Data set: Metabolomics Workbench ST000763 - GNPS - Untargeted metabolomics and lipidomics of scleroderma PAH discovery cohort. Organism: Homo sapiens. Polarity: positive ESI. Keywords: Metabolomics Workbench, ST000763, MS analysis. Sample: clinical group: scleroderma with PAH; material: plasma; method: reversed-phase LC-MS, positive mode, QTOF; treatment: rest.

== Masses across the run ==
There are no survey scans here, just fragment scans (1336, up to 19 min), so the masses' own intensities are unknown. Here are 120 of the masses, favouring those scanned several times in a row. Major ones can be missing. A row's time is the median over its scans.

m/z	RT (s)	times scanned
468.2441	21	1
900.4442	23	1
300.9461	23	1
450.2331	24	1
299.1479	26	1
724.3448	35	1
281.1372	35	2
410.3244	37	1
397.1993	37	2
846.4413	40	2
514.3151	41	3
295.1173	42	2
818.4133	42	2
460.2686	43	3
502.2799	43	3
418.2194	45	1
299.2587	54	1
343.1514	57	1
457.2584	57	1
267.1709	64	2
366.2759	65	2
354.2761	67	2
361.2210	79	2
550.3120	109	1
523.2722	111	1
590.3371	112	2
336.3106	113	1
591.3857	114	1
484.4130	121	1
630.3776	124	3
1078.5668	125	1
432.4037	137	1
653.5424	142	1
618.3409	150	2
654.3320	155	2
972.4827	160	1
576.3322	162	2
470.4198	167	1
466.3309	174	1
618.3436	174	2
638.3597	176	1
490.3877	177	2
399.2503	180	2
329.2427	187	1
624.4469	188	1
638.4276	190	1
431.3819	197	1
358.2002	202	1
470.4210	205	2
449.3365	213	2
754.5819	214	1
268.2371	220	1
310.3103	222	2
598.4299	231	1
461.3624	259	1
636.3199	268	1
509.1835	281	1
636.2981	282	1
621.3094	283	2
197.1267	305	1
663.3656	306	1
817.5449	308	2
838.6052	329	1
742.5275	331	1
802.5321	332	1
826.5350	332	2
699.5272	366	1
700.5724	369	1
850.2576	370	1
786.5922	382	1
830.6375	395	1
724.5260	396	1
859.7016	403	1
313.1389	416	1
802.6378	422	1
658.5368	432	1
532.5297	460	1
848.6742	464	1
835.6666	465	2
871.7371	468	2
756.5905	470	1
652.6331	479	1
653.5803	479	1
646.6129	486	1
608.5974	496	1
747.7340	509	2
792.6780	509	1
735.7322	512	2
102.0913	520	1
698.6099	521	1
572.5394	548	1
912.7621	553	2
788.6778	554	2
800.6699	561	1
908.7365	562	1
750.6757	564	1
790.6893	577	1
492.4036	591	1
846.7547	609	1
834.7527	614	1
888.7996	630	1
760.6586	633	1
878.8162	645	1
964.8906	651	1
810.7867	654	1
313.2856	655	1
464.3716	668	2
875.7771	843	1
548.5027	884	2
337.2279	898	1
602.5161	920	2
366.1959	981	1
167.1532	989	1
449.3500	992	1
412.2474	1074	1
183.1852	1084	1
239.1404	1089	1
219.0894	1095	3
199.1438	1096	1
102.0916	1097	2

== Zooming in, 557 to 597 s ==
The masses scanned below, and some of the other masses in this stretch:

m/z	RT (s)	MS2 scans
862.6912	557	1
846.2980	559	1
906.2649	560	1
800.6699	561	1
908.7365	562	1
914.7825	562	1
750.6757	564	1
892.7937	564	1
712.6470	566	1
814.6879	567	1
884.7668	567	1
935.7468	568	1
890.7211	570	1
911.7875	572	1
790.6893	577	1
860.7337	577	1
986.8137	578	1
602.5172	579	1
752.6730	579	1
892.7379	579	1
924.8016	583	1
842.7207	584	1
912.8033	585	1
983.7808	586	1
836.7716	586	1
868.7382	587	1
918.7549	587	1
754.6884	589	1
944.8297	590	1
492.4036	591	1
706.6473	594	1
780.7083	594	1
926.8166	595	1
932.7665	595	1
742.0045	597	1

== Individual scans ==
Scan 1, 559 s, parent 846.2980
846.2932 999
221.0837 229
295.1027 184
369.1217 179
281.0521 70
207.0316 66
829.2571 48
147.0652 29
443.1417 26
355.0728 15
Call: Reads as siloxane background ion.

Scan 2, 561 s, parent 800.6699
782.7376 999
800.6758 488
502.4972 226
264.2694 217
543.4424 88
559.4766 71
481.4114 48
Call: Tentative composition C50H88NO6+. The selected precursor is its M+2 isotope peak.

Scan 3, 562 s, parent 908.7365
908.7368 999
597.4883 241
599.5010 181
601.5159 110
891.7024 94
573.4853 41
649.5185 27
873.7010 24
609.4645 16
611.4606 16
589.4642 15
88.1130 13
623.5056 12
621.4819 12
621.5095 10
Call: Likely formula C57H94O7 ([M+NH4]+, ion C57H98NO7+). Likely class: Glycerolipids.
Peak formulas, by exact mass: 573.4853 C37H65O4+ | 589.4642 C40H61O3+ | 597.4883 C39H65O4+ | 599.5010 C39H67O4+ | 601.5159 C39H69O4+ | 621.5095 C38H69O6+ | 623.5056 C41H67O4+ | 649.5185 C43H69O4+ | 873.7010 C57H93O6+ loss of H2O + NH3 | 891.7024 C57H95O7+ loss of NH3 | 908.7368 C57H98NO7+ precursor

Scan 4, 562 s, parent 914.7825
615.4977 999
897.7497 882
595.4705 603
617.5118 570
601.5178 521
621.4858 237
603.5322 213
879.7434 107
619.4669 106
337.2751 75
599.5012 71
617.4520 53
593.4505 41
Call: Tentative composition C57H104NO7+.
Peak formulas, by exact mass: 337.2751 C21H37O3+ | 599.5012 C39H67O4+ | 601.5178 C39H69O4+ | 603.5322 C39H71O4+ | 615.4977 C39H67O5+ | 617.5118 C39H69O5+ | 879.7434 C57H99O6+ loss of H2O + NH3 | 897.7497 C57H101O7+ loss of NH3

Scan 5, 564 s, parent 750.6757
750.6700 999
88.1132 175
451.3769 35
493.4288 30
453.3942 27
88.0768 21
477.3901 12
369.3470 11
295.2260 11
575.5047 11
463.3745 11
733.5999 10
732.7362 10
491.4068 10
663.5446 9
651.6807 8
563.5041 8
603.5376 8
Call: By mass alone: 88.1132 C5H14N+, 88.0768 C4H10NO+.

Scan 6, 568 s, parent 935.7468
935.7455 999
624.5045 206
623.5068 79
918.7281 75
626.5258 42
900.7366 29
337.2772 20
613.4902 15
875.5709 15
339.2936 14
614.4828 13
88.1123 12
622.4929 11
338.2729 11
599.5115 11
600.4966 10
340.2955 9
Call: Tentative composition C59H100NO7+. The selected precursor is its M+1 isotope peak.

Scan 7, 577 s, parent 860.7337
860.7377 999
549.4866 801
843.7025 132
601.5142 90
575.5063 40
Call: Tentative composition C53H98NO7+.
Peak formulas, by exact mass: 549.4866 C35H65O4+ | 575.5063 C37H67O4+ | 843.7025 C53H95O7+ loss of NH3 | 860.7377 C53H98NO7+ precursor

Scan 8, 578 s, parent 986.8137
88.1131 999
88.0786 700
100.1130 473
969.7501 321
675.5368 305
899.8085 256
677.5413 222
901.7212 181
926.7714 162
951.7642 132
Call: Tentative composition C64H108NO6+.
Peak formulas, by exact mass: 675.5368 C45H71O4+ | 677.5413 C44H71NO4+• | 901.7212 C58H95NO6+• | 926.7714 C62H102O5+•

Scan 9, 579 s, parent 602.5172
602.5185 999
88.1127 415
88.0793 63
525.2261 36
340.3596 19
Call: Tentative composition C38H68NO4+. This scan alone may not settle the call.
Possible structures for C38H67NO4 [M+H]+ (probability): CCCCCNC(=O)CCCCCCCCCCCCCOC1CC2(C)C(O)CCC2C2CCC3CC(=O)CCC3(C)C12 (14%) | other (86%)
Peak formulas, by exact mass: 88.1127 C5H14N+ | 340.3596 C22H46NO+ | 602.5185 C38H68NO4+ precursor

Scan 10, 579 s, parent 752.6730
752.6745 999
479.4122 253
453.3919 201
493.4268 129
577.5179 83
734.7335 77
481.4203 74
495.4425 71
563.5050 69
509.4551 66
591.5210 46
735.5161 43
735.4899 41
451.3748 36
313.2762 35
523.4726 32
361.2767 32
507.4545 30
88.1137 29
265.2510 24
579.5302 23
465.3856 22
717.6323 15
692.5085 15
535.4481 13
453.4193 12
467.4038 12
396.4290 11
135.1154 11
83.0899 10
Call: Tentative composition C46H90NO6+.
Peak formulas, by exact mass: 453.3919 C28H53O4+ | 479.4122 C30H55O4+ | 493.4268 C31H57O4+ | 495.4425 C31H59O4+ | 509.4551 C32H61O4+ | 523.4726 C33H63O4+ | 563.5050 C36H67O4+ loss of C10H23NO2 | 577.5179 C37H69O4+ loss of C9H21NO2 | 591.5210 C37H69NO4+• | 752.6745 C46H90NO6+ precursor

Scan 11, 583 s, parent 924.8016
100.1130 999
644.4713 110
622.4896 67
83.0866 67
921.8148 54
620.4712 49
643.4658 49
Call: By mass alone: 100.1130 C6H14N+, 83.0866 C6H11+.

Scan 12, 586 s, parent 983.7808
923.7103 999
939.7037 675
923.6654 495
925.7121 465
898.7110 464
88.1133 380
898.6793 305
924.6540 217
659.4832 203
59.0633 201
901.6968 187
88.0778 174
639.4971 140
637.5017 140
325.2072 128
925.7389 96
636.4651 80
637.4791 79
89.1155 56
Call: Tentative composition C63H103N2O6+. This ion alone may not settle the call.
Peak formulas, by exact mass: 88.1133 C5H14N+ | 636.4651 C40H62NO5+ | 637.4791 C41H65O5+ | 637.5017 C45H65O2+ | 639.4971 C41H67O5+ | 659.4832 C42H63N2O4+ | 898.6793 C57H90N2O6+• | 898.7110 C62H92NO3+ | 901.6968 C61H91NO4+• | 923.7103 C61H95O6+ loss of C2H8N2 | 925.7121 C60H95NO6+• | 925.7389 C60H97N2O5+ loss of C3H6O

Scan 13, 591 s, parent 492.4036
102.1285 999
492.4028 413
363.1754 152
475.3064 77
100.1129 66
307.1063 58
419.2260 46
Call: By mass alone: 102.1285 C6H16N+, 100.1129 C6H14N+. Ranked ion formulas (unconfirmed): C30H54NO4+ 0.25.

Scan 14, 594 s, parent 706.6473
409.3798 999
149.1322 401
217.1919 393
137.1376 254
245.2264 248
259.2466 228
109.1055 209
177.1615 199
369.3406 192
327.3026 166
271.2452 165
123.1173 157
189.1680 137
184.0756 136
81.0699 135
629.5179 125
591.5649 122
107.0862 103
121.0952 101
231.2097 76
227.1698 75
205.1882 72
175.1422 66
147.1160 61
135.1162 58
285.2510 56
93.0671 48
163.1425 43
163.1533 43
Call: Likely formula C48H80O2 ([M+NH4]+, ion C48H84NO2+).

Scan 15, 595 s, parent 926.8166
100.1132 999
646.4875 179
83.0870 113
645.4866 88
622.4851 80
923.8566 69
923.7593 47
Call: Tentative composition C59H108NO6+. This scan alone may not settle the call.

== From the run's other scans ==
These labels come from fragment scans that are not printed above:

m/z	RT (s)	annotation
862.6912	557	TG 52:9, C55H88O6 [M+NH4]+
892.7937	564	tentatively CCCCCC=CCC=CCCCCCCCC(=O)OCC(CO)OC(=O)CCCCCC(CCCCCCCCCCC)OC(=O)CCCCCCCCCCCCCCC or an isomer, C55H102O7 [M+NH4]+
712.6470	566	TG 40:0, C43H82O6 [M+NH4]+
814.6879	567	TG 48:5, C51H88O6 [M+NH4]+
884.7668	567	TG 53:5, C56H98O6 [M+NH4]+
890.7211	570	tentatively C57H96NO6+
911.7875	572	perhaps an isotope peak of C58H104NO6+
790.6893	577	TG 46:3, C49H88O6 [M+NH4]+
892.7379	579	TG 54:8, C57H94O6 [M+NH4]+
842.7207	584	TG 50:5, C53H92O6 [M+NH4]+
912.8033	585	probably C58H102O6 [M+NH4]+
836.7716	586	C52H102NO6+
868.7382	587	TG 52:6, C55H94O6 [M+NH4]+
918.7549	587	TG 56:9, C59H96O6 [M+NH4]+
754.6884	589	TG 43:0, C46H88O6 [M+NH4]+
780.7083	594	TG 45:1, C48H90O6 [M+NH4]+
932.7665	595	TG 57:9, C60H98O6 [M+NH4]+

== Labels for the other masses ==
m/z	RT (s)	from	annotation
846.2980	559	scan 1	probably a siloxane background ion
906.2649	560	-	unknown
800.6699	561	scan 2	perhaps an isotope peak of C50H88NO6+
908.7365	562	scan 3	probably C57H94O7 [M+NH4]+
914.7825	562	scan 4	tentatively C57H104NO7+
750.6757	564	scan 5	unknown
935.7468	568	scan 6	perhaps an isotope peak of C59H100NO7+
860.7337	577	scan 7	tentatively C53H98NO7+
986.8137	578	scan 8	tentatively C64H108NO6+
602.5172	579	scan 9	tentatively C38H68NO4+
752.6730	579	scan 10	tentatively C46H90NO6+
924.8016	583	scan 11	unknown
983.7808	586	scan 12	tentatively C63H103N2O6+
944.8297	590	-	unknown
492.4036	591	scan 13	unknown
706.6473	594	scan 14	probably C48H80O2 [M+NH4]+
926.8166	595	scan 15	tentatively C59H108NO6+
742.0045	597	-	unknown